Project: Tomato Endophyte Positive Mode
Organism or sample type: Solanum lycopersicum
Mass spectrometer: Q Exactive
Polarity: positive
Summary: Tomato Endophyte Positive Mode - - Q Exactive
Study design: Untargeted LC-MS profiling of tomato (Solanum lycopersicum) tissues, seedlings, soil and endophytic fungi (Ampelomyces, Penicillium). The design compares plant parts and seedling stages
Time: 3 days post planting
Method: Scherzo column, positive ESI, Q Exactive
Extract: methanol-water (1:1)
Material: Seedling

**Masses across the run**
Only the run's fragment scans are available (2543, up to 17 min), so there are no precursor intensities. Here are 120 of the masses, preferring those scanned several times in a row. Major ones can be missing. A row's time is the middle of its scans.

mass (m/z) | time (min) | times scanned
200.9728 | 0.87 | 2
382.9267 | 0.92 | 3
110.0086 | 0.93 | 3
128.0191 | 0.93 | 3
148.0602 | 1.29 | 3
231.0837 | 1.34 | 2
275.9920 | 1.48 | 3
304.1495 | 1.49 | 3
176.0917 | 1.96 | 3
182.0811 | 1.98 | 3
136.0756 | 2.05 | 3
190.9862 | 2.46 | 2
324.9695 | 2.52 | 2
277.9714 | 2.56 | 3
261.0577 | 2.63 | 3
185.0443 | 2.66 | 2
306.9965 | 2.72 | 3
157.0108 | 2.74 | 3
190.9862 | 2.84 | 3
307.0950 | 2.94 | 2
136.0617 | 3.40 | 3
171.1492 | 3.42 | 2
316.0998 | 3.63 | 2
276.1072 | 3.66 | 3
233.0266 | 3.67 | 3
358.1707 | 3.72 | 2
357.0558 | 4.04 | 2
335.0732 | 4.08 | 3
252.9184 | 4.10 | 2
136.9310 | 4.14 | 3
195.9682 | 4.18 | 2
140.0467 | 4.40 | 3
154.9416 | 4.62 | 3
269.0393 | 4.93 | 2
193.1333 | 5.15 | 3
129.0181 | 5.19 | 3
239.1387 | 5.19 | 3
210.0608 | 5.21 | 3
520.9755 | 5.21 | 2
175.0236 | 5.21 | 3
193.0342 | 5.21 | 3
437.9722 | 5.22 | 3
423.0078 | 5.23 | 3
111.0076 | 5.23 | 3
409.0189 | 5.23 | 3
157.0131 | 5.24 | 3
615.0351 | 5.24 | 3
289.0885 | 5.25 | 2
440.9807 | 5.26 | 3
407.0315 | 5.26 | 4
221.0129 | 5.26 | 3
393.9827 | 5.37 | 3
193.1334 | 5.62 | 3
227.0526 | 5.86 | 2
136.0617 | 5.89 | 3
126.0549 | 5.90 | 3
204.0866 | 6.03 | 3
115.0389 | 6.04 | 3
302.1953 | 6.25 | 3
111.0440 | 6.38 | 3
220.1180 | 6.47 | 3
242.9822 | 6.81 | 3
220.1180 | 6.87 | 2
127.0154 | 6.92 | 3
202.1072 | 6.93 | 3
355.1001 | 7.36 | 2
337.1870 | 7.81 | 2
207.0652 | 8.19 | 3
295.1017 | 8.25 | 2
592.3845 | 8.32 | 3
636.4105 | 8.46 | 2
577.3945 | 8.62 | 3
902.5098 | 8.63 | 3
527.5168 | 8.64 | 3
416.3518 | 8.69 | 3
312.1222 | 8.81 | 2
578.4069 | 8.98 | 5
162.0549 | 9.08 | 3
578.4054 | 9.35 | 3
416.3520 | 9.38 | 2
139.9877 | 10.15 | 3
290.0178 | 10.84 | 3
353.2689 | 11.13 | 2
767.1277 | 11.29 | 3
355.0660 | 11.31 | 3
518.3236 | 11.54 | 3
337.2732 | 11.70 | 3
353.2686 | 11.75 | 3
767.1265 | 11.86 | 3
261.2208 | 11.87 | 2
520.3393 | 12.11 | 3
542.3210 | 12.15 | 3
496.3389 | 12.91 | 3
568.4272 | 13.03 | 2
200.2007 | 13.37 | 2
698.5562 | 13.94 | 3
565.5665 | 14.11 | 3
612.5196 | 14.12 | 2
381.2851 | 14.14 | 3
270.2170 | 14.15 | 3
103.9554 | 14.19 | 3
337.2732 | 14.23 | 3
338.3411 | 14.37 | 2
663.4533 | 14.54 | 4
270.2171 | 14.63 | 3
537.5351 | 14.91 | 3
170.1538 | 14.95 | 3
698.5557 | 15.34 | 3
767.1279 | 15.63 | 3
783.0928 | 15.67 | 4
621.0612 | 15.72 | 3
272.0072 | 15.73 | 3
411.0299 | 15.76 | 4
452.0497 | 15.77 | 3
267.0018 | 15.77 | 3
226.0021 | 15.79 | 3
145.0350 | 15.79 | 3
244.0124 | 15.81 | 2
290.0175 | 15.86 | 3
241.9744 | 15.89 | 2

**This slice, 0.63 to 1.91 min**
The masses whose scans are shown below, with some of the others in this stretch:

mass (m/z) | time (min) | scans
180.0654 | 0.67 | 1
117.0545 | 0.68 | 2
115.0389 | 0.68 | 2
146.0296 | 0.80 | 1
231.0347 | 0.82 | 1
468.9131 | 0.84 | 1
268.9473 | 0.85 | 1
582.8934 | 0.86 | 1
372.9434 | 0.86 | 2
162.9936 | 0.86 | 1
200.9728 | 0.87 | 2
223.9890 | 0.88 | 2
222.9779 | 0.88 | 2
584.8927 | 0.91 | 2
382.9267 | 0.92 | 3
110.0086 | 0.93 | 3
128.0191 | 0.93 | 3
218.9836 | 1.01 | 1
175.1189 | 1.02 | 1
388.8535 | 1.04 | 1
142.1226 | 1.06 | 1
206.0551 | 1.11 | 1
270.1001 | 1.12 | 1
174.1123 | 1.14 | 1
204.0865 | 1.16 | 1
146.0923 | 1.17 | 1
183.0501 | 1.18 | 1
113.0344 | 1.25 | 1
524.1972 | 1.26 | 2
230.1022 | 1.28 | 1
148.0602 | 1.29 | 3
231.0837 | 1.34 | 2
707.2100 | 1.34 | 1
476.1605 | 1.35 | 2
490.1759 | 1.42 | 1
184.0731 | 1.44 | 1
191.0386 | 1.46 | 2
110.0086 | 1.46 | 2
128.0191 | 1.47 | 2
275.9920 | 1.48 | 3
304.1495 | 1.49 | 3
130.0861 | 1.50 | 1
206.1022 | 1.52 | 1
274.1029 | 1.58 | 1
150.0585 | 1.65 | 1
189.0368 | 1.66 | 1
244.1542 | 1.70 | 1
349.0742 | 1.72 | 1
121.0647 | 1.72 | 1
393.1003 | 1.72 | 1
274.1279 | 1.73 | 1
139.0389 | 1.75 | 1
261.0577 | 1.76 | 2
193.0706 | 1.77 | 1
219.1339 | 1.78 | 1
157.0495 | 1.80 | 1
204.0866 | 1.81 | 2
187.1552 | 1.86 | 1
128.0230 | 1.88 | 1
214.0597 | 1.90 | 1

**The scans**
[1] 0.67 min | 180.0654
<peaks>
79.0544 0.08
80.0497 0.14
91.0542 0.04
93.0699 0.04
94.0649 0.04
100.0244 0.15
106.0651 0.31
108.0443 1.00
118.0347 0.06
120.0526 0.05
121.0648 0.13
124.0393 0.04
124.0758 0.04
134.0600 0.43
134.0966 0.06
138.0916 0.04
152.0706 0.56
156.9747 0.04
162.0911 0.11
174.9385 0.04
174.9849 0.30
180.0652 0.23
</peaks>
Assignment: Composition C9H10NO3+; not identified further.
Assigned peaks: 180.0652: C9H10NO3+ (precursor) | 152.0706: C8H10NO2+ (CO lost) | 134.0600: C8H8NO+ (CH2O2 lost) | 124.0393: C6H6NO2+ (C3H4O lost) | 121.0648: C8H9O+ (CHNO2 lost) | 108.0443: C6H6NO+ (C3H4O2 lost) | 106.0651: C7H8N+ (C2H2O3 lost) | 94.0649: C6H8N+ (C3H2O3 lost) | 80.0497: C5H6N+ (C4H4O3 lost) | 79.0544: C6H7+ (C3H3NO3 lost)

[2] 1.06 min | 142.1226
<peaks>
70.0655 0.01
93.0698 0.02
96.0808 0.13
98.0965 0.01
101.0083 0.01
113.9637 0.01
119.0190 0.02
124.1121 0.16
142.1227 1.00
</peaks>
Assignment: C8H16NO+; most likely C8H15NO as [M+H]+. No structure assigned.
Assigned peaks: 142.1227: C8H16NO+ (precursor) | 124.1121: C8H14N+ (H2O lost) | 98.0965: C6H12N+ (C2H4O lost) | 96.0808: C6H10N+ (C2H6O lost) | 93.0698: C7H9+
Ranked candidates for C8H15NO [M+H]+: Tropine, CN1C2CCC1CC(O)C2 0.37 | 8-methyl-8-azabicyclo[3.2.1]octan-2-ol, CN1C2CCC(O)C1CC2 0.03 | 1-(1-methylpiperidin-2-yl)ethanone, CC(=O)C1CCCCN1C 0.03 | none of these 0.57

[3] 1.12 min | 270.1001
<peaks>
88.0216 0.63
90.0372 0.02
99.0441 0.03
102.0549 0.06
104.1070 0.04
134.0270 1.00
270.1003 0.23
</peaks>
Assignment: C9H20NO6S+; most likely C9H19NO6S as [M+H]+. No structure assigned. Class: Carboxylic acids and derivatives.
Assigned peaks: 270.1003: C9H20NO6S+ (precursor) | 134.0270: C4H8NO2S+ (C5H12O4 lost) | 102.0549: C4H8NO2+ (C5H12O4S lost) | 88.0216: C3H6NS+ (C6H14O6 lost)
Ranked candidates for C9H19NO6S [M+H]+: NC(CCSCC(O)C(O)C(O)CO)C(=O)O (in silico) 0.18 | none of these 0.82

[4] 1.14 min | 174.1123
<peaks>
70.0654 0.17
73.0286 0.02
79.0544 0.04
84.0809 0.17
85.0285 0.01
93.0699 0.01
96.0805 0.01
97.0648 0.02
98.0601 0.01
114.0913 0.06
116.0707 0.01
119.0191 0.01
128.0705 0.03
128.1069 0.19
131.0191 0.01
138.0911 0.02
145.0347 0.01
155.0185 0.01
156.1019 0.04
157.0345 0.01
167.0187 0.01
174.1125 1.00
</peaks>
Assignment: C8H16NO3+; most likely C8H15NO3 as [M+H]+. No structure assigned.
Assigned peaks: 174.1125: C8H16NO3+ (precursor) | 156.1019: C8H14NO2+ (H2O lost) | 138.0911: C8H12NO+ (2 H2O lost) | 128.1069: C7H14NO+ (CH2O2 lost) | 128.0705: C6H10NO2+ (C2H6O lost) | 116.0707: C5H10NO2+ (C3H6O lost) | 114.0913: C6H12NO+ (C2H4O2 lost) | 98.0601: C5H8NO+ (C3H8O2 lost) | 97.0648: C6H9O+ (C2H7NO2 lost) | 96.0805: C6H10N+ (C2H6O3 lost) | 93.0699: C7H9+ | 85.0285: C4H5O2+ (C4H11NO lost) | 84.0809: C5H10N+ (C3H6O3 lost) | 79.0544: C6H7+ | 73.0286: C3H5O2+ (C5H11NO lost) | 70.0654: C4H8N+ (C4H8O3 lost)

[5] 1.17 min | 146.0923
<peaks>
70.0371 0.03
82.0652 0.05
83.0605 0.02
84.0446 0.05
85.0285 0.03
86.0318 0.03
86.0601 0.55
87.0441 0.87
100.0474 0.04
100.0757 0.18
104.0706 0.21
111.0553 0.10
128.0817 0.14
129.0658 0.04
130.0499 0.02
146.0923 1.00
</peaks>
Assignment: [M+H]+ of 4-guanidinobutanoic acid (C5H11N3O2); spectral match. N=C(N)NCCCC(=O)O.
Assigned peaks: 146.0923: C5H12N3O2+ (precursor) | 129.0658: C5H9N2O2+ (NH3 lost) | 128.0817: C5H10N3O+ (H2O lost) | 111.0553: C5H7N2O+ (H2O + NH3 lost) | 104.0706: C4H10NO2+ (CH2N2 lost) | 87.0441: C4H7O2+ (*CCCC(=O)O) | 86.0601: C4H8NO+ (CH4N2O lost) | 83.0605: C4H7N2+ (CH5NO2 lost)

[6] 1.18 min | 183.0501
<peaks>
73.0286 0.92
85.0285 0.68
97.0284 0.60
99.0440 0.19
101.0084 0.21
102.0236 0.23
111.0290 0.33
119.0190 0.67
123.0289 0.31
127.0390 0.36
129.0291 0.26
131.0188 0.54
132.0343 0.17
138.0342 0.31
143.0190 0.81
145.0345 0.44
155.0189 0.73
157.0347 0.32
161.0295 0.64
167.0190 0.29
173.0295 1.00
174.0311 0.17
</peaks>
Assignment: Losses from the precursor: C2H4 to 155.0189, C2H4O2 to 123.0289. By mass alone: 73.0286 C3H5O2+.

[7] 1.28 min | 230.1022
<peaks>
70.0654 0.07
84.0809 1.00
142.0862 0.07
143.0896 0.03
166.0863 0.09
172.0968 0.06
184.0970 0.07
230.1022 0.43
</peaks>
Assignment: Composition C10H16NO5+; not identified further.
Assigned peaks: 230.1022: C10H16NO5+ (precursor) | 184.0970: C9H14NO3+ (CH2O2 lost) | 172.0968: C8H14NO3+ (C2H2O2 lost) | 166.0863: C9H12NO2+ (CH2O2 + H2O lost) | 142.0862: C7H12NO2+ (C3H4O3 lost) | 84.0809: C5H10N+ (C5H6O5 lost) | 70.0654: C4H8N+ (C6H8O5 lost)

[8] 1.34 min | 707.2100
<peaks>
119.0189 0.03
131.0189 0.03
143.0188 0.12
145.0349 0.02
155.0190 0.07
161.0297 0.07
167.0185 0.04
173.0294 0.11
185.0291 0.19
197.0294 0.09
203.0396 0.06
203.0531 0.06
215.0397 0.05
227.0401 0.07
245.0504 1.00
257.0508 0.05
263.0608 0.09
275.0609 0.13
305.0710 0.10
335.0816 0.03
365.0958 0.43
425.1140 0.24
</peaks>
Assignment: Candidate ion formulas, none certain: C23H39N4O21+ 0.55. Top candidate: [M+H]+ of C23H38N4O21. Under C23H39N4O21+: assigned ions: 245.0504 C6H13O10+, 227.0401 C6H11O9+, 215.0397 C5H11O9+, 197.0294 C5H9O8+, 185.0291 C4H9O8+, 167.0185 C4H7O7+.

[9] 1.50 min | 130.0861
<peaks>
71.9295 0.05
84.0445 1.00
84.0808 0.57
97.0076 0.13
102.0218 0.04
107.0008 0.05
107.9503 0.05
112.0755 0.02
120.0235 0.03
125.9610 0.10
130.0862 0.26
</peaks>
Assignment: Composition C6H12NO2+; not identified further.
Assigned peaks: 130.0862: C6H12NO2+ (precursor) | 84.0808: C5H10N+ (CH2O2 lost) | 84.0445: C4H6NO+ (C2H6O lost)

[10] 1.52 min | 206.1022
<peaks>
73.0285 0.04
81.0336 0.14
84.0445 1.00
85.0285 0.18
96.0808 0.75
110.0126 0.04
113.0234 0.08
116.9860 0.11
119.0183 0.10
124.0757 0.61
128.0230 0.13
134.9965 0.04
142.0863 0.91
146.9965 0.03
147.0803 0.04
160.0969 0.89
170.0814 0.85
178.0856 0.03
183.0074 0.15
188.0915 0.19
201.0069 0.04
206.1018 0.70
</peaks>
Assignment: C8H16NO5+; most likely C8H15NO5 as [M+H]+. No structure assigned. Class: Carboxylic acids and derivatives.
Assigned peaks: 206.1018: C8H16NO5+ (precursor) | 188.0915: C8H14NO4+ (H2O lost) | 170.0814: C8H12NO3+ (2 H2O lost) | 160.0969: C7H14NO3+ (CH2O2 lost) | 142.0863: C7H12NO2+ (CH2O2 + H2O lost) | 124.0757: C7H10NO+ | 113.0234: C5H5O3+ | 96.0808: C6H10N+ (C2H6O5 lost) | 85.0285: C4H5O2+ (C4H11NO3 lost) | 84.0445: C4H6NO+ (C4H10O4 lost) | 81.0336: C5H5O+

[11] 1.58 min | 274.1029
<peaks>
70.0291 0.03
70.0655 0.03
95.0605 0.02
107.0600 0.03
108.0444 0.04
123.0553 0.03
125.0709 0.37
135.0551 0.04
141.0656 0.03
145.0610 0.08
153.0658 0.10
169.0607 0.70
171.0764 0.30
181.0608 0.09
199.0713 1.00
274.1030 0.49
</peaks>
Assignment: C10H16N3O6+; most likely C10H15N3O6 as [M+H]+. No structure assigned.
Assigned peaks: 274.1030: C10H16N3O6+ (precursor) | 199.0713: C8H11N2O4+ (C2H5NO2 lost) | 181.0608: C8H9N2O3+ (C2H7NO3 lost) | 171.0764: C7H11N2O3+ (C3H5NO3 lost) | 169.0607: C7H9N2O3+ (C3H7NO3 lost) | 153.0658: C7H9N2O2+ (C3H7NO4 lost) | 145.0610: C5H9N2O3+ (C5H7NO3 lost) | 125.0709: C6H9N2O+ (C4H7NO5 lost)

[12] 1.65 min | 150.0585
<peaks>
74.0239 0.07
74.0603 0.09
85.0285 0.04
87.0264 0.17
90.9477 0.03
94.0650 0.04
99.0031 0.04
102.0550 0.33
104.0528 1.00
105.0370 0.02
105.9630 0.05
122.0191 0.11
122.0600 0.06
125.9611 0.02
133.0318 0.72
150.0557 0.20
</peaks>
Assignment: Tentative: Methionine (C5H11NO2S, [M+H]+), NC(CCSC)C(=O)O, or a close isomer.
Assigned peaks: 133.0318: C5H9O2S+ (NH3 lost) | 105.0370: C4H9OS+ (CH3NO lost) | 104.0528: C4H10NS+ (CH2O2 lost) | 102.0550: C4H8NO2+ (CH4S lost) | 87.0264: C4H7S+ (CH5NO2 lost) | 85.0285: C4H5O2+ | 74.0603: C3H8NO+ (C2H4OS lost) | 74.0239: C2H4NO2+ (C3H8S lost)

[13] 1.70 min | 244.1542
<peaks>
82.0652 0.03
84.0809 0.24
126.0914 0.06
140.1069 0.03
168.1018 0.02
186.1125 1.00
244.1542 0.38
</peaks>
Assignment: Composition C12H22NO4+; not identified further.
Assigned peaks: 244.1542: C12H22NO4+ (precursor) | 186.1125: C9H16NO3+ (C3H6O lost) | 126.0914: C7H12NO+ (C5H10O3 lost) | 84.0809: C5H10N+ (C7H12O4 lost)

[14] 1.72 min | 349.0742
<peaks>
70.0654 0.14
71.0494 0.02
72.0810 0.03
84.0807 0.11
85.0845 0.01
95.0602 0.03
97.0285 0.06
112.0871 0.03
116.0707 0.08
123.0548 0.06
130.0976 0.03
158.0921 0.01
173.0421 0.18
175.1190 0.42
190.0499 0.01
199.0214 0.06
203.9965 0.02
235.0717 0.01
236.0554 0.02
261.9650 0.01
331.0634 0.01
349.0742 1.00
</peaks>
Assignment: Losses from the precursor: C6H8O6 to 173.0421. By mass alone: 130.0976 C5H12N3O+, 116.0707 C5H10NO2+, 112.0871 C5H10N3+, 97.0285 C5H5O2+, 95.0602 C5H7N2+, 84.0807 C5H10N+, 72.0810 C4H10N+, 70.0654 C4H8N+. Possible markers: 84.0807 (lysine or pipecolate immonium), 70.0654 (proline immonium).

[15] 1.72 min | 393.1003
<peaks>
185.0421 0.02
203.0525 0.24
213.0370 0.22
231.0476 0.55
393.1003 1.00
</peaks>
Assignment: C13H22NaO12+; most likely C13H22O12 as [M+Na]+. No structure assigned.
Assigned peaks: 393.1003: C13H22NaO12+ (precursor) | 231.0476: C7H12NaO7+ (C6H10O5 lost) | 213.0370: C7H10NaO6+ (C6H12O6 lost) | 203.0525: C6H12NaO6+ (C7H10O6 lost)

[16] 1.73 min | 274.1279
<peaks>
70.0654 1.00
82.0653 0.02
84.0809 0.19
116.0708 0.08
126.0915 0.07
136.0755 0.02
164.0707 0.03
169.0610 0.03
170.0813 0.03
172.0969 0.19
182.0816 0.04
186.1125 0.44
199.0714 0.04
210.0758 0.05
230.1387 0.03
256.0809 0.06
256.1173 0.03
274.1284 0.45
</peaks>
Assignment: Best formula C12H19NO6 as [M+H]+; not identified further.
Assigned peaks: 274.1284: C12H20NO6+ (precursor) | 210.0758: C10H12NO4+ | 186.1125: C9H16NO3+ (C3H4O3 lost) | 172.0969: C8H14NO3+ (C4H6O3 lost) | 126.0915: C7H12NO+ (C5H8O5 lost) | 116.0708: C5H10NO2+ (C7H10O4 lost) | 84.0809: C5H10N+ (C7H10O6 lost) | 70.0654: C4H8N+

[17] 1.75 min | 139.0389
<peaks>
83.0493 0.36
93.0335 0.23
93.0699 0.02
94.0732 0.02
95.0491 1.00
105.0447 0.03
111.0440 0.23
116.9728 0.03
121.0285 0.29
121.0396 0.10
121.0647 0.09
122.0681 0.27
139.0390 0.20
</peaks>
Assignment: Composition C7H7O3+; not identified further. Possibly formed in the source.
Assigned peaks: 139.0390: C7H7O3+ (precursor) | 121.0285: C7H5O2+ (H2O lost) | 111.0440: C6H7O2+ (CO lost) | 95.0491: C6H7O+ (CO2 lost) | 93.0335: C6H5O+ (CH2O2 lost) | 83.0493: C5H7O+ (C2O2 lost)

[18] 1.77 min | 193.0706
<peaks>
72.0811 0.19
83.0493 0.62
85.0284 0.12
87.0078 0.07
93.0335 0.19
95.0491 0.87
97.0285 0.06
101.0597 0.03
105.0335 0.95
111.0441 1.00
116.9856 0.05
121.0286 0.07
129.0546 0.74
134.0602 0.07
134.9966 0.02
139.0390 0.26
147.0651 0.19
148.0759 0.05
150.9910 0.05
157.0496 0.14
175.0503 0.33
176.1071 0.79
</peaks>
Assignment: [M+H]+ of C7H12O6; probably Quinic acid, O=C(O)C1(O)CC(O)C(O)C(O)C1 or a near isomer. Class: Organooxygen compounds.
Assigned peaks: 157.0496: C7H9O4+ (2 H2O lost) | 147.0651: C6H11O4+ (CH2O2 lost) | 139.0390: C7H7O3+ (3 H2O lost) | 129.0546: C6H9O3+ (CH2O2 + H2O lost) | 121.0286: C7H5O2+ | 111.0441: C6H7O2+ | 97.0285: C5H5O2+ | 95.0491: C6H7O+ | 93.0335: C6H5O+ | 87.0078: C3H3O3+ (C4H10O3 lost) | 85.0284: C4H5O2+ (C3H8O4 lost) | 83.0493: C5H7O+ (C2H6O5 lost)
Ranked candidates for C7H12O6 [M+H]+: Quinic acid, O=C(O)C1(O)CC(O)C(O)C(O)C1 0.46 | [(3R,5R)-1,3,4,5-tetrahydroxycyclohexyl] formate, O=COC1(O)CC(O)C(O)C(O)C1 0.10 | 1,2,2,3-tetrahydroxycyclohexane-1-carboxylic acid, O=C(O)C1(O)CCCC(O)C1(O)O 0.04 | none of these 0.40

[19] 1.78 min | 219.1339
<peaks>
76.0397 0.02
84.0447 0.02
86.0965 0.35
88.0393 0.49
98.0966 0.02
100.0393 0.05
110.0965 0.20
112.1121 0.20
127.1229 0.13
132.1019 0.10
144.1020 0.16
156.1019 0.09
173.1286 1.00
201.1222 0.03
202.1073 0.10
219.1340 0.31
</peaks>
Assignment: C9H19N2O4+; most likely C9H18N2O4 as [M+H]+. No structure assigned.
Assigned peaks: 219.1340: C9H19N2O4+ (precursor) | 202.1073: C9H16NO4+ (NH3 lost) | 173.1286: C8H17N2O2+ (CH2O2 lost) | 156.1019: C8H14NO2+ (CH5NO2 lost) | 144.1020: C7H14NO2+ (C2H5NO2 lost) | 132.1019: C6H14NO2+ (C3H5NO2 lost) | 127.1229: C7H15N2+ (C2H4O4 lost) | 112.1121: C7H14N+ (C2H5NO4 lost) | 110.0965: C7H12N+ (C2H7NO4 lost) | 100.0393: C4H6NO2+ (C5H13NO2 lost) | 88.0393: C3H6NO2+ (C6H13NO2 lost) | 86.0965: C5H12N+ (C4H7NO4 lost)
Ranked candidates for C9H18N2O4 [M+H]+: CC(C)CC(NCC(N)C(=O)O)C(=O)O (in silico) 0.17 | 2,4-diamino-3-(2-methylpropyl)pentanedioic acid, CC(C)CC(C(N)C(=O)O)C(N)C(=O)O 0.05 | none of these 0.78

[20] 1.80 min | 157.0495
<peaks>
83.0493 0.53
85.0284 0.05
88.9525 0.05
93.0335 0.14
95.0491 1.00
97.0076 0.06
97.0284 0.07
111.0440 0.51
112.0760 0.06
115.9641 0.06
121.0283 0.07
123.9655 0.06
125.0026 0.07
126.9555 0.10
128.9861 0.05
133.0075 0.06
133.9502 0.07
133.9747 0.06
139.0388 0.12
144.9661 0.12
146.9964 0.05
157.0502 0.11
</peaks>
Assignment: Comes out with scan 18, and the two masses fit one molecule, C7H12O6, as [M+H]+ there and [M+H-2H2O]+ here. So this ion is probably C7H9O4+.
Assigned peaks: 157.0502: C7H9O4+ (precursor) | 139.0388: C7H7O3+ (H2O lost) | 121.0283: C7H5O2+ (2 H2O lost) | 111.0440: C6H7O2+ (CH2O2 lost) | 97.0284: C5H5O2+ (C2H4O2 lost) | 95.0491: C6H7O+ (CH2O3 lost) | 93.0335: C6H5O+ (CH2O2 + H2O lost) | 85.0284: C4H5O2+ (C3H4O2 lost) | 83.0493: C5H7O+ (C2H2O3 lost)
Ranked candidates: shikimic acid, O=C(O)C1=CC(O)C(O)C(O)C1 as [M+H-H2O]+ 0.18 | 1,4-dihydroxy-6-oxabicyclo[3.2.1]oct-2-en-7-one, O=C1OC2CC1(O)C=CC2O as [M+H]+ 0.08 | 3-hydroxy-4,8-dioxatricyclo[4.2.1.03,7]nonan-5-one, O=C1OC2(O)CC3CC1C2O3 as [M+H]+ 0.06 | 5-hydroxy-3,7-dioxatricyclo[4.2.1.02,4]nonan-8-one, O=C1OC2CC1C1OC1C2O as [M+H]+ 0.06 | Doederleinic acid, O=C(O)C1=CC(O)C2OC2C1 as [M+H]+ 0.05 | none of these 0.57

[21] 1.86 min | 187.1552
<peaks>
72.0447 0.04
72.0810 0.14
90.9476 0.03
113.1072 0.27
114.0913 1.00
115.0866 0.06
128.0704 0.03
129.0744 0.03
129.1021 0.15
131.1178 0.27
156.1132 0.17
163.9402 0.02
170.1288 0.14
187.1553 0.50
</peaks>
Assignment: C8H19N4O+; most likely C8H18N4O as [M+H]+. No structure assigned.
Assigned peaks: 187.1553: C8H19N4O+ (precursor) | 170.1288: C8H16N3O+ (NH3 lost) | 156.1132: C7H14N3O+ (CH5N lost) | 131.1178: C6H15N2O+ (C2H4N2 lost) | 129.1021: C6H13N2O+ (C2H6N2 lost) | 115.0866: C5H11N2O+ (C3H8N2 lost) | 114.0913: C6H12NO+ (C2H7N3 lost) | 113.1072: C6H13N2+ (C2H6N2O lost) | 72.0810: C4H10N+ (C4H9N3O lost)
Ranked candidates for C8H18N4O [M+H]+: CN=C(N)NCCCCNC(C)=O (in silico) 0.13 | none of these 0.87

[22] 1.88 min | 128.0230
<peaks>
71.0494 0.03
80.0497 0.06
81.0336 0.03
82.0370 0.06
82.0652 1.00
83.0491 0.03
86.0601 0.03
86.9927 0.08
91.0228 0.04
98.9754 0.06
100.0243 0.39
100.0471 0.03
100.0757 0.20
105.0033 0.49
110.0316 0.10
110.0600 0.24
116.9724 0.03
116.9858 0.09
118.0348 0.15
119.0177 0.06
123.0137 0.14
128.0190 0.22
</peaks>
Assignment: No annotation.

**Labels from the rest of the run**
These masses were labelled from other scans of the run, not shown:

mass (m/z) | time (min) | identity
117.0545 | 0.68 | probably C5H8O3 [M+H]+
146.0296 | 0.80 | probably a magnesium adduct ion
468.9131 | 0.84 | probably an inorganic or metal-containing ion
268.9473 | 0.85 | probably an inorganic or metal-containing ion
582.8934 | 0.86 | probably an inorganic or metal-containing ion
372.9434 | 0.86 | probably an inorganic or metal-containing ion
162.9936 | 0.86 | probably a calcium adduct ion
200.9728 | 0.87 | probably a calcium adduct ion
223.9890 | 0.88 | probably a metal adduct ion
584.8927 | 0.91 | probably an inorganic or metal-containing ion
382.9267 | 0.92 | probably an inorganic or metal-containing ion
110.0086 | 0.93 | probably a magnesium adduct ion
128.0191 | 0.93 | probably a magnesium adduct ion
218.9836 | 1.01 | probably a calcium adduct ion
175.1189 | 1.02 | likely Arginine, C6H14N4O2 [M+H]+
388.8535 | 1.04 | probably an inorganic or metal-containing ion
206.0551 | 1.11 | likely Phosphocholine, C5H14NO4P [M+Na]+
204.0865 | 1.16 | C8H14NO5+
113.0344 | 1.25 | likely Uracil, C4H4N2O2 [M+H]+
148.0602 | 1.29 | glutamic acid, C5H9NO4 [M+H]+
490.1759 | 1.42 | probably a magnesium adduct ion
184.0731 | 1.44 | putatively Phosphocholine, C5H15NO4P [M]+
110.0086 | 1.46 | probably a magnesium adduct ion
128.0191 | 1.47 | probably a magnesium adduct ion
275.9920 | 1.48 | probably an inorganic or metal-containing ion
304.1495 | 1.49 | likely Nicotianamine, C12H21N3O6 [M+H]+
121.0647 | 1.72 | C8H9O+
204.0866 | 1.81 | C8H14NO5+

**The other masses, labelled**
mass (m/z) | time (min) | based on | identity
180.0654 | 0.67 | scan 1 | C9H10NO3+
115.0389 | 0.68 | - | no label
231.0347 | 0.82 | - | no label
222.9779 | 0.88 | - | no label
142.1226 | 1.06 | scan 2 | probably C8H15NO [M+H]+
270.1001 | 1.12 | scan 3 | probably C9H19NO6S [M+H]+
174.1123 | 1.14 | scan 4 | probably C8H15NO3 [M+H]+
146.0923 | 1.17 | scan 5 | putatively 4-guanidinobutanoic acid, C5H11N3O2 [M+H]+
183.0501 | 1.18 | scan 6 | no label
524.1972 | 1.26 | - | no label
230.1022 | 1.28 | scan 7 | C10H16NO5+
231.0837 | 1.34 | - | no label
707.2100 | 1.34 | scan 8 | no label
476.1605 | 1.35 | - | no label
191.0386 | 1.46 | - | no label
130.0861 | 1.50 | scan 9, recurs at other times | C6H12NO2+ (perhaps background, or a peak's tail)
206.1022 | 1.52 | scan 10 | probably C8H15NO5 [M+H]+
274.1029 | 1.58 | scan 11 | probably C10H15N3O6 [M+H]+
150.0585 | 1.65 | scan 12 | tentatively Methionine or an isomer, C5H11NO2S [M+H]+
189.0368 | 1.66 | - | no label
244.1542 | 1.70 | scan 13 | C12H22NO4+
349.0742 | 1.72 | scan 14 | no label
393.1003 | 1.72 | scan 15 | probably C13H22O12 [M+Na]+
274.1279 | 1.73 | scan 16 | probably C12H19NO6 [M+H]+
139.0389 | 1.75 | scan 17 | C7H7O3+
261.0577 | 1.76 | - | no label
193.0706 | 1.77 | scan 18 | likely Quinic acid or an isomer, C7H12O6 [M+H]+
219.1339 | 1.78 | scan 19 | probably C9H18N2O4 [M+H]+
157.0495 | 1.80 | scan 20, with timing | probably [M+H-2H2O]+ of the molecule that gives 193.0706 (likely Quinic acid or an isomer)
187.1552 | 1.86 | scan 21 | probably C8H18N4O [M+H]+
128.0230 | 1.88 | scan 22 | no label
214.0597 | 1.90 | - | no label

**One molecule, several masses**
- At 1.77 min, 2 masses probably come from one molecule, likely Quinic acid or an isomer (C7H12O6): 193.0706 [M+H]+ and 157.0495 [M+H-2H2O]+.